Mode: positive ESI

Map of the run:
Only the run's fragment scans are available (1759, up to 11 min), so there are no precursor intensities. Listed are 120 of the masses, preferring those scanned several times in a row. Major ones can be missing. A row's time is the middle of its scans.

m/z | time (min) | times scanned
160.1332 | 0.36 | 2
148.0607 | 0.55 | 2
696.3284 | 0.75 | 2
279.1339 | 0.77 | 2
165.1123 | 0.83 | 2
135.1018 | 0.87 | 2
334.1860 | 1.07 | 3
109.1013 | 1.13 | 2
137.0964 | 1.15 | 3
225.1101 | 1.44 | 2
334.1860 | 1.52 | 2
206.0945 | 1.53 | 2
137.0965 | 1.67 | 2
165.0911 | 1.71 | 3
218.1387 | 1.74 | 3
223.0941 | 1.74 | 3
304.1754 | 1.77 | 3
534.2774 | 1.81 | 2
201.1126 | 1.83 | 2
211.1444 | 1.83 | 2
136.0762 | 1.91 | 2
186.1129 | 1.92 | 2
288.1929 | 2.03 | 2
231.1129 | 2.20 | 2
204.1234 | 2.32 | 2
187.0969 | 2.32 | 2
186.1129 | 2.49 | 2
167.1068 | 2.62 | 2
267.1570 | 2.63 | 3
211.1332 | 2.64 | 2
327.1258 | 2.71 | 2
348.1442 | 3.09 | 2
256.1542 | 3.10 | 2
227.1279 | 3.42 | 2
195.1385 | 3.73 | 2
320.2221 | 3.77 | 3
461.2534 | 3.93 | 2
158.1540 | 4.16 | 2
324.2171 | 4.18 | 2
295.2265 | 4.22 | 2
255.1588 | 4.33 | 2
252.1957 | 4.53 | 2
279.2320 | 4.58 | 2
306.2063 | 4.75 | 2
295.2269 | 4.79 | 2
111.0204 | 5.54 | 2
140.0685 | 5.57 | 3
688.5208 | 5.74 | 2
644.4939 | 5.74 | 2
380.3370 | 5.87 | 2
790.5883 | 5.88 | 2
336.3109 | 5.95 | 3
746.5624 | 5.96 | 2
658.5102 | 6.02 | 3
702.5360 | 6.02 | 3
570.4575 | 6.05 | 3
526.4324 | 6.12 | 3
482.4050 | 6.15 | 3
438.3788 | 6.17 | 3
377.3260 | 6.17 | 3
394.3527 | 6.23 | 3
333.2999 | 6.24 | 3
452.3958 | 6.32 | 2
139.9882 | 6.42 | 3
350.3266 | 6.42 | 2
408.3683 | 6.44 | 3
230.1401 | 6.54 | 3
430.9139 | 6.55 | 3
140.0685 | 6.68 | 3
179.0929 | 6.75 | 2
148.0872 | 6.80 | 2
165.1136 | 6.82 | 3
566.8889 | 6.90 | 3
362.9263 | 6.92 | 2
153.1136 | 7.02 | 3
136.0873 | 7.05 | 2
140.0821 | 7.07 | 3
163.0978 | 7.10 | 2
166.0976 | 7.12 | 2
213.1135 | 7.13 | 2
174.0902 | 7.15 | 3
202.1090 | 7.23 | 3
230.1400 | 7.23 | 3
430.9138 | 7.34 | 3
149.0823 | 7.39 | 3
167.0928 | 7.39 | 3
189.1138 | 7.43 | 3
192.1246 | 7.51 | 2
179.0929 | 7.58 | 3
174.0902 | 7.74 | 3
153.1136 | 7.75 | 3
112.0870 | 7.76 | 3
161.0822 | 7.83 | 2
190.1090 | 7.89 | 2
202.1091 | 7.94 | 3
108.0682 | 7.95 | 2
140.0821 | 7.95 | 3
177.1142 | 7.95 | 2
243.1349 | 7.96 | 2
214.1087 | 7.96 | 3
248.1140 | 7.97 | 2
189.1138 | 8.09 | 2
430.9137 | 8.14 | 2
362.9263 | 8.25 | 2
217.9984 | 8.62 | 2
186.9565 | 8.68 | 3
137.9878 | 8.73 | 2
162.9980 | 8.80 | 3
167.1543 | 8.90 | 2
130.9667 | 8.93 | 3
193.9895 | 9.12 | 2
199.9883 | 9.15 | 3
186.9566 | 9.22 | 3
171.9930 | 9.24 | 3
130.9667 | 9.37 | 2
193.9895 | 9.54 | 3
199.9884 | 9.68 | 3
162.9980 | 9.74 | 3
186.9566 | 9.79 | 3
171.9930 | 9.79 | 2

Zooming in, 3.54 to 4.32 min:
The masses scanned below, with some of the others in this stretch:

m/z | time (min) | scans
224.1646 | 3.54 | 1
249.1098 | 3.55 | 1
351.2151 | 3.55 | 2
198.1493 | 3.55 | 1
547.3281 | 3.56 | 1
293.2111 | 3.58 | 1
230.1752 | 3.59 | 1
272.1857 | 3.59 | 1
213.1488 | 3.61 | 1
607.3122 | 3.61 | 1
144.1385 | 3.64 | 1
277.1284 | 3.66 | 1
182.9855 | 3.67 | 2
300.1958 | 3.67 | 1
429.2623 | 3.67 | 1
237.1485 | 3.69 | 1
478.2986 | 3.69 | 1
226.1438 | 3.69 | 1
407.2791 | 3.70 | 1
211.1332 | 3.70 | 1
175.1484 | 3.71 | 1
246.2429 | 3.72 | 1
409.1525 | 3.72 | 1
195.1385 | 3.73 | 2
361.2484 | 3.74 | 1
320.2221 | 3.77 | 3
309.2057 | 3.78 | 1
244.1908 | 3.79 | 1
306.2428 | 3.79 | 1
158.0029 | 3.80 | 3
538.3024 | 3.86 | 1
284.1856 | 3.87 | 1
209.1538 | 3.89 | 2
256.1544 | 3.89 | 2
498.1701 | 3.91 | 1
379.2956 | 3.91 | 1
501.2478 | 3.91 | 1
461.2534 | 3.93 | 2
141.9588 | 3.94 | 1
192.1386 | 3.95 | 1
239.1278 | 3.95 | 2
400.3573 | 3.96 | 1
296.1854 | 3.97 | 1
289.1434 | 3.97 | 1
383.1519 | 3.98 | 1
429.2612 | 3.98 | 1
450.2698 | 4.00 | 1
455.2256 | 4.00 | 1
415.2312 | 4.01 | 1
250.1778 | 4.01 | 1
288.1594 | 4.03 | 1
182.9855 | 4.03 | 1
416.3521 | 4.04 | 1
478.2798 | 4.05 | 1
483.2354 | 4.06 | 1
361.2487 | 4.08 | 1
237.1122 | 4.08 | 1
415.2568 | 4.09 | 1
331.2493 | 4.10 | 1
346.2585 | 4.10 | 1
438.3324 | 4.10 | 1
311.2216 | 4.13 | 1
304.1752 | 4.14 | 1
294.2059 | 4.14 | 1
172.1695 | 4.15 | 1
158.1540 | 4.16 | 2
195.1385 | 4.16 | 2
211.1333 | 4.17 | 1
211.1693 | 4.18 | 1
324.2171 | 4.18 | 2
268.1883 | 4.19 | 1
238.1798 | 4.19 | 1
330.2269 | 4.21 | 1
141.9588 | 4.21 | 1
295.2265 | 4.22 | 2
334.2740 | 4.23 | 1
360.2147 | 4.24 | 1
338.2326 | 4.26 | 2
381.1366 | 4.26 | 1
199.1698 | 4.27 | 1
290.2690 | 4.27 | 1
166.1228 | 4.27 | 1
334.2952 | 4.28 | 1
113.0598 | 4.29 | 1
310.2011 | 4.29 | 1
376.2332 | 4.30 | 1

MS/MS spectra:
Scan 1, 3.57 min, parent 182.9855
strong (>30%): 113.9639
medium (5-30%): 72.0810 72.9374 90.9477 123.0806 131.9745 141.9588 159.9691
Likely inorganic or metal-containing ion.

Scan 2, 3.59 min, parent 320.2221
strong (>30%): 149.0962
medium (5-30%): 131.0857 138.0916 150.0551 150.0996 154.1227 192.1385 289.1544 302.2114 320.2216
Ion formula C19H30NO3+; adduct and structure open.

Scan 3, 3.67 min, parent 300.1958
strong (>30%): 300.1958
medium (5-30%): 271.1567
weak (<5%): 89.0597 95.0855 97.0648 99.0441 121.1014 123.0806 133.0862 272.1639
Losses from the precursor: C2H4 to 272.1639. Assigned ions: 272.1639 C17H22NO2+, 99.0441 C5H7O2+. Ion formula probably C19H26NO2+.

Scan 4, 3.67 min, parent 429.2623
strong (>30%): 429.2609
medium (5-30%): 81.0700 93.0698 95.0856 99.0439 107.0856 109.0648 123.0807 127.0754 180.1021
Ion formula probably C24H38NaO5+. This ion alone may not settle the call.

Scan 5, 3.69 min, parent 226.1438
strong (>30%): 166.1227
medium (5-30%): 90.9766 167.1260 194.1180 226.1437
Assigned ions: 194.1180 C11H16NO2+, 166.1227 C10H16NO+. C12H20NO3+; most likely C12H19NO3 as [M+H]+. No structure assigned. Class: Carboxylic acids and derivatives.
Candidates for C12H19NO3 [M+H]+, with the chance of each: methyl 2-(3-oxo-2-azaspiro[4.5]decan-2-yl)acetate, COC(=O)CN1CC2(CCCCC2)CC1=O (in silico) 20%; not listed 80%

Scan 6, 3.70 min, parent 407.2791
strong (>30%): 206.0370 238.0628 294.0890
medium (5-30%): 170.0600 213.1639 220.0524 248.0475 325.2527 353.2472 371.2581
Losses from the precursor: 2 H2O to 371.2581, 3 H2O to 353.2472. Assigned ions: 371.2581 C24H35O3+, 353.2472 C24H33O2+, 325.2527 C23H33O+, 213.1639 C16H21+. Ion formula C24H39O5+; adduct and structure open. Some main peaks are unassigned, so the spectrum may be mixed.

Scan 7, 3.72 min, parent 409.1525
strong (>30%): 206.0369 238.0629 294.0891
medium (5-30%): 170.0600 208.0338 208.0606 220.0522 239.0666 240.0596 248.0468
Fragment formulas: 294.0891 C15H17ClNO3+, 238.0629 C12H13ClNO2+, 206.0369 C11H9ClNO+. Best structure, with high confidence: amlodipine, CCOC(=O)C1=C(COCCN)NC(C)=C(C(=O)OC)C1c1ccccc1Cl (C20H25ClN2O5, [M+H]+).
Candidates for C20H25ClN2O5 [M+H]+, with the chance of each: amlodipine, CCOC(=O)C1=C(COCCN)NC(C)=C(C(=O)OC)C1c1ccccc1Cl 99%; not listed 1%

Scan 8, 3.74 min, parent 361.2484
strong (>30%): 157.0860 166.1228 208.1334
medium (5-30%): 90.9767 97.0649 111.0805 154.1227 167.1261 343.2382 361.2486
Assigned ions: 208.1334 C12H18NO2+, 166.1228 C10H16NO+, 157.0860 C8H13O3+, 154.1227 C9H16NO+. C21H33N2O3+; most likely C21H32N2O3 as [M+H]+. No structure assigned.

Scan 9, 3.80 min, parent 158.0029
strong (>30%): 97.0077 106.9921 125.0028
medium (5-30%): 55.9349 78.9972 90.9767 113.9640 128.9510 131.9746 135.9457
No confident formula. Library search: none.

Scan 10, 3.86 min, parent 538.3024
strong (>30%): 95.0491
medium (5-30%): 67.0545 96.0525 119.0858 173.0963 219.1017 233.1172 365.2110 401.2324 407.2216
Low-mass fragments fit 119.0858 C9H11+, 95.0491 C6H7O+, 67.0545 C5H7+. No confident formula. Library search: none.

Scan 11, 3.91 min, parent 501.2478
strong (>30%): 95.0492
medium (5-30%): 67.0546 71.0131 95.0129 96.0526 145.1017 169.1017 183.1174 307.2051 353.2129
Fragment formulas: 95.0492 C6H7O+, 67.0546 C5H7+. Ion formula C28H37O8+; adduct and structure open.

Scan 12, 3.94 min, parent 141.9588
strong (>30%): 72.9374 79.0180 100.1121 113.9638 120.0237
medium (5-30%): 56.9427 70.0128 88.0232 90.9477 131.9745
Reads as iron adduct ion (FeC3H4NO2+).

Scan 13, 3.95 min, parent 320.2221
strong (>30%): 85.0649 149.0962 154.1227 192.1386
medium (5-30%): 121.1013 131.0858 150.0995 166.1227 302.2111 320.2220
Fragments: 154.1227 C9H16NO+, 149.0962 C10H13O+. Ion formula C19H30NO3+; adduct and structure open.

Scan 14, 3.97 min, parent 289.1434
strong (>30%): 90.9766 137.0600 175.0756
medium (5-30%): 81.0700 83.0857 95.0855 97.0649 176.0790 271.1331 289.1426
Ion formula C17H21O4+; adduct and structure open.

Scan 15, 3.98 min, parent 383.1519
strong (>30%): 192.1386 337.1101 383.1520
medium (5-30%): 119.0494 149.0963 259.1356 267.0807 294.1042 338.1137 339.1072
C22H24ClN2O2+; most likely C22H23ClN2O2 as [M+H]+. No structure assigned.

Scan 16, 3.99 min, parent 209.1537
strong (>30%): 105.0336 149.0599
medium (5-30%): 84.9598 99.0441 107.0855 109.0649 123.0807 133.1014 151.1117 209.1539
Ion formula probably C13H21O2+. Some main peaks are unassigned, so the spectrum may be mixed.

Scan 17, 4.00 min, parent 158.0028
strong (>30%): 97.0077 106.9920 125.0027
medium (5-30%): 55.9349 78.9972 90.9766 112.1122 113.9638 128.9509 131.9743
No confident formula. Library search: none.

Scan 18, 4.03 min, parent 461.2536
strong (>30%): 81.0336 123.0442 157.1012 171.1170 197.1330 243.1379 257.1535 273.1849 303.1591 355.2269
C26H37O7+; most likely C26H36O7 as [M+H]+. No structure assigned.

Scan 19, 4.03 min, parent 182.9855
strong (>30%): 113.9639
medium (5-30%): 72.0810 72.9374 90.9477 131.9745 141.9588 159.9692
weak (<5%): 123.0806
Likely inorganic or metal-containing ion.

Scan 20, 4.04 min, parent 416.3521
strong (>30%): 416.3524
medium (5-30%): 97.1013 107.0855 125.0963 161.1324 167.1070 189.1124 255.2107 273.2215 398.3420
Losses from the precursor: H2O to 398.3420. [M+H]+ of C27H45NO2; probably Tomatidine, CC1CCC2(NC1)OC1CC3C4CCC5CC(O)CCC5(C)C4CCC3(C)C1C2C or a near isomer.
Candidates for C27H45NO2 [M+H]+, with the chance of each: Tomatidine, CC1CCC2(NC1)OC1CC3C4CCC5CC(O)CCC5(C)C4CCC3(C)C1C2C 36%; not listed 64%

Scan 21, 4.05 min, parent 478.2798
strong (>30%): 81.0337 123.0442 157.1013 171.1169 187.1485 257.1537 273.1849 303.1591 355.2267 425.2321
Fragment formulas: 355.2267 C23H31O3+, 303.1591 C18H23O4+. C26H40NO7+; most likely C26H36O7 as [M+NH4]+. No structure assigned.

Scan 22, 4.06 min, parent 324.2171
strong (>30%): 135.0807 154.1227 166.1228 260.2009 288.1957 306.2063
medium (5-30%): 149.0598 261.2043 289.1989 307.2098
C18H30NO4+; most likely C18H29NO4 as [M+H]+. No structure assigned.

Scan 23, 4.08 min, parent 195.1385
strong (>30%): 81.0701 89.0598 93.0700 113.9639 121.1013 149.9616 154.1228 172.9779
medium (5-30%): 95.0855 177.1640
C12H19O2+; most likely C12H18O2 as [M+H]+. No structure assigned.

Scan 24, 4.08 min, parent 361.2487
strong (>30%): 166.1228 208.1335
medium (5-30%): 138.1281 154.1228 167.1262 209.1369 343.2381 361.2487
Fragment formulas: 343.2381 C21H31N2O2+, 208.1335 C12H18NO2+, 166.1228 C10H16NO+, 154.1228 C9H16NO+, 138.1281 C9H16N+. Ion formula probably C21H33N2O3+.

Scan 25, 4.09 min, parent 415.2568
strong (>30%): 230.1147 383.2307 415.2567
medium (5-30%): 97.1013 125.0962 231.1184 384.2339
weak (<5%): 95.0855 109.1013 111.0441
Losses from the precursor: CH4O to 383.2307. Low-mass fragments fit 125.0962 C8H13O+, 97.1013 C7H13+. No confident formula. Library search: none.

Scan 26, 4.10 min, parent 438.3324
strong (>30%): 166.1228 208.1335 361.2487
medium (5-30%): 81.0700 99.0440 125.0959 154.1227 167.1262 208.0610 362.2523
Elutes with scan 20, and the two masses fit one molecule, C27H45NO2, as [M+H]+ there and [M+Na]+ here. Without that clue: Peaks explained: 361.2487 C21H33N2O3+, 208.1335 C12H18NO2+, 208.0610 C10H10NO4+, 166.1228 C10H16NO+, 154.1227 C9H16NO+, 81.0700 C6H9+. Ion formula probably C24H44N3O4+.

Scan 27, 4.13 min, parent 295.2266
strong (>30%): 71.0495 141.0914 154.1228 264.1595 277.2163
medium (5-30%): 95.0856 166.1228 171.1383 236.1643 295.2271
Losses from the precursor: H2O to 277.2163. Fragments: 141.0914 C8H13O2+, 71.0495 C4H7O+. Ion formula probably C18H31O3+.

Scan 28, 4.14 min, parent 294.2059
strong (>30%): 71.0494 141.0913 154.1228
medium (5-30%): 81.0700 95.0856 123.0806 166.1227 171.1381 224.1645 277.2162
Ion formula probably C17H28NO3+. This ion alone may not settle the call.

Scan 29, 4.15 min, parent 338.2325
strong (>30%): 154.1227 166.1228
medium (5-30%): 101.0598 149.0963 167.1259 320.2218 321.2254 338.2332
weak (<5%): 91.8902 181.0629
C19H32NO4+; most likely C19H31NO4 as [M+H]+. No structure assigned.

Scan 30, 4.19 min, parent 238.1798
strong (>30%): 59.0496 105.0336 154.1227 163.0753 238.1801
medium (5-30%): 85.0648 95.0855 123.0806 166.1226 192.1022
Fragments: 154.1227 C9H16NO+, 123.0806 C8H11O+, 105.0336 C7H5O+, 59.0496 C3H7O+. Ion formula C14H24NO2+; adduct and structure open.

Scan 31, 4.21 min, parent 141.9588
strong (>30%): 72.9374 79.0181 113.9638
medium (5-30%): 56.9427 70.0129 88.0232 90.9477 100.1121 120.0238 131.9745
Reads as iron adduct ion (FeC3H4NO2+).

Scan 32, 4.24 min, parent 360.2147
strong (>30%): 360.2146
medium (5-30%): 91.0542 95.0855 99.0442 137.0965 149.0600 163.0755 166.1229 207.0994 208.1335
Appears at about the same time as scan 29, and together they fit one molecule, C19H31NO4, as [M+H]+ there and [M+Na]+ here. So this ion is probably C19H31NNaO4+.

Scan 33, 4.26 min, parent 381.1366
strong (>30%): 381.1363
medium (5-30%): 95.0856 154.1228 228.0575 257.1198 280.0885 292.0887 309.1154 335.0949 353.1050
Losses from the precursor: C2H4 to 353.1050, C2H6O to 335.0949. Ion formula probably C22H22ClN2O2+.
Candidates for C22H21ClN2O2 [M+H]+, with the chance of each: CCOC(=O)N1C=CC(C2c3ccc(Cl)cc3CCc3cccnc32)=CC1 (in silico) 10%; not listed 90%

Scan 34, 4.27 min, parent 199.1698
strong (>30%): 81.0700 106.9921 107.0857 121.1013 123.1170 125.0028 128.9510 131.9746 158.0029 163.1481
C12H23O2+; most likely C12H22O2 as [M+H]+. No structure assigned.

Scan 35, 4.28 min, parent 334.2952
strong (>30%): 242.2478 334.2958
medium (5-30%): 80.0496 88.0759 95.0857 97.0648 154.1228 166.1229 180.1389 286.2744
Assigned product ions: 242.2478 C15H32NO+, 166.1229 C10H16NO+, 154.1228 C9H16NO+, 80.0496 C5H6N+. Ion formula probably C18H40NO4+.

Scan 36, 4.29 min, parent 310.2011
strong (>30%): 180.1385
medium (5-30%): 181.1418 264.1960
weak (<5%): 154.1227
Assigned product ions: 264.1960 C16H26NO2+, 180.1385 C11H18NO+, 154.1227 C9H16NO+. Ion formula C17H28NO4+; adduct and structure open.

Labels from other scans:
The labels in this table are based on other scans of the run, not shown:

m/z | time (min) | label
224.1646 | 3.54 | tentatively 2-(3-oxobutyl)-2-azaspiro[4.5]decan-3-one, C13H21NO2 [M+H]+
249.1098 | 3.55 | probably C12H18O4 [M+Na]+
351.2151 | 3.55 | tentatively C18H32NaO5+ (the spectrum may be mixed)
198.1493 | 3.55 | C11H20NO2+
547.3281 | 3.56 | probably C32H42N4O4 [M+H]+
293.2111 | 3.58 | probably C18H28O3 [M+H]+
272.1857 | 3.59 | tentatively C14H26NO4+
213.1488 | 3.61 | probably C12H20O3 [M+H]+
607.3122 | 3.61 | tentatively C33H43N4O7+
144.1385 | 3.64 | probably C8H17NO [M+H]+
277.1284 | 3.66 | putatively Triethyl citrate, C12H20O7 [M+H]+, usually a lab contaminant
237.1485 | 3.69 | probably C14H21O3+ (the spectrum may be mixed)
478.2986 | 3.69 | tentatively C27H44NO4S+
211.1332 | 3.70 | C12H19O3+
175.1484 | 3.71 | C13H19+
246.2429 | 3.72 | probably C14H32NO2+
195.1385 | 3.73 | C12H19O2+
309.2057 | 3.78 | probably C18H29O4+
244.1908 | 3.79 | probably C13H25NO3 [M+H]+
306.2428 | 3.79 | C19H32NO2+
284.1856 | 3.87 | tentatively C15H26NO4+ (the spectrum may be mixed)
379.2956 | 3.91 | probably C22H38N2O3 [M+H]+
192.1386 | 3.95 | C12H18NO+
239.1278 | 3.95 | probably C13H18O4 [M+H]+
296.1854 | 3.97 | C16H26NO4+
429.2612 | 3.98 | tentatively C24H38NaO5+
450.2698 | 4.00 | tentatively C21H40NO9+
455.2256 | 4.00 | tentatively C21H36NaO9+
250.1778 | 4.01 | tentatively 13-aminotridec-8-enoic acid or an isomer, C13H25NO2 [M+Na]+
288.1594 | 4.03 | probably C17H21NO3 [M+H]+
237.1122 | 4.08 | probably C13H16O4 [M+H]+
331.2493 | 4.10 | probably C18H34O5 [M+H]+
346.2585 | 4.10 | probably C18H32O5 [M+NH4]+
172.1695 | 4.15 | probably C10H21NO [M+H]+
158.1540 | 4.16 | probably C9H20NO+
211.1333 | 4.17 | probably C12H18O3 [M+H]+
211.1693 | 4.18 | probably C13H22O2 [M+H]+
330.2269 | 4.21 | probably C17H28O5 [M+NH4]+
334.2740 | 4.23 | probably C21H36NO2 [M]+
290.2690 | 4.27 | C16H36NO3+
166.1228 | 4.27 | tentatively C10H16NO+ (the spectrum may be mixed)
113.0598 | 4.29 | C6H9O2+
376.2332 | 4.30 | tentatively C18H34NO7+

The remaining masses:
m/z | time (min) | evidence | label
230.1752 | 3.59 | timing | probably [M+NH4]+ of the molecule that gives 213.1488 (C12H20O3)
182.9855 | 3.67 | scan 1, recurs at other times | probably an inorganic or metal-containing ion (perhaps background, or a peak's tail)
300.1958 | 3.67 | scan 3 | tentatively C19H26NO2+
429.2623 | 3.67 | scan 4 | tentatively C24H38NaO5+
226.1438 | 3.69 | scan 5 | probably C12H19NO3 [M+H]+
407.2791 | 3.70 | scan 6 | probably C24H39O5+ (the spectrum may be mixed)
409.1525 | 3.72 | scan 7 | amlodipine, C20H25ClN2O5 [M+H]+
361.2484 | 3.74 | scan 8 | probably C21H32N2O3 [M+H]+
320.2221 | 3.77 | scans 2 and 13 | C19H30NO3+
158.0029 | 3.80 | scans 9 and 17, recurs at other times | unassigned (perhaps background, or a peak's tail)
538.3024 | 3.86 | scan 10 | unassigned
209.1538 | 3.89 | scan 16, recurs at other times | tentatively C13H21O2+ (the spectrum may be mixed) (perhaps background, or a peak's tail)
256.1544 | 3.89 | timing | probably [M+NH4]+ of the molecule that gives 239.1278 (C13H18O4)
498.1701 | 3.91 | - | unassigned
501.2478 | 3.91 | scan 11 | C28H37O8+
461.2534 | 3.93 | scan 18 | probably C26H36O7 [M+H]+
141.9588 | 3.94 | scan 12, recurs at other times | probably an iron adduct ion (perhaps background, or a peak's tail)
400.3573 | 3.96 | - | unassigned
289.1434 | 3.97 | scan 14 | C17H21O4+
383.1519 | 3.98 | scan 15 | probably C22H23ClN2O2 [M+H]+
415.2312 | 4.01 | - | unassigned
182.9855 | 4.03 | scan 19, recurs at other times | probably an inorganic or metal-containing ion (perhaps background, or a peak's tail)
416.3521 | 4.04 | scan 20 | likely Tomatidine or an isomer, C27H45NO2 [M+H]+
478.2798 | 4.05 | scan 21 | probably C26H36O7 [M+NH4]+
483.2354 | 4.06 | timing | probably [M+Na]+ of the molecule that gives 478.2798 (C26H36O7)
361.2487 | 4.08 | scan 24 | tentatively C21H33N2O3+
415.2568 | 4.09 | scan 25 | unassigned
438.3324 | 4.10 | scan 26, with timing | tentatively C24H44N3O4+, though it may just be [M+Na]+ of the molecule that gives 416.3521 (likely Tomatidine or an isomer)
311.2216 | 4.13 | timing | probably [M+H-H2O]+ of the molecule that gives 346.2585 (C18H32O5)
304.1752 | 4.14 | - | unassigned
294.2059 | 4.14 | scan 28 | tentatively C17H28NO3+
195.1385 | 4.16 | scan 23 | probably C12H18O2 [M+H]+
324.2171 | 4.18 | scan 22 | probably C18H29NO4 [M+H]+
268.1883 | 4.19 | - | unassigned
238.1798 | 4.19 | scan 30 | C14H24NO2+
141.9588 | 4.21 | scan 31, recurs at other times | probably an iron adduct ion (perhaps background, or a peak's tail)
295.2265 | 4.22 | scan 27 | tentatively C18H31O3+
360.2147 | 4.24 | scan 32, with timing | probably [M+Na]+ of the molecule that gives 338.2326 (C19H31NO4)
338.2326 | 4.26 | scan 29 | probably C19H31NO4 [M+H]+
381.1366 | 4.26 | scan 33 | tentatively C22H22ClN2O2+
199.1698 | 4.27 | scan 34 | probably C12H22O2 [M+H]+
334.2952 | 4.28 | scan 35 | tentatively C18H40NO4+
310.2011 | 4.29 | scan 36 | C17H28NO4+

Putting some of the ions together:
- At 3.61 min, 2 masses probably come from one molecule, C12H20O3: 213.1488 [M+H]+ and 230.1752 [M+NH4]+.
- At 3.95 min, 2 masses probably come from one molecule, C13H18O4: 239.1278 [M+H]+ and 256.1544 [M+NH4]+.
- At 4.05 min, 2 masses probably come from one molecule, C26H36O7: 478.2798 [M+NH4]+ and 483.2354 [M+Na]+.
- At 4.10 min, 2 masses probably come from one molecule, C18H32O5: 346.2585 [M+NH4]+ and 311.2216 [M+H-H2O]+.
- At 4.26 min, 2 masses probably come from one molecule, C19H31NO4: 338.2326 [M+H]+ and 360.2147 [M+Na]+.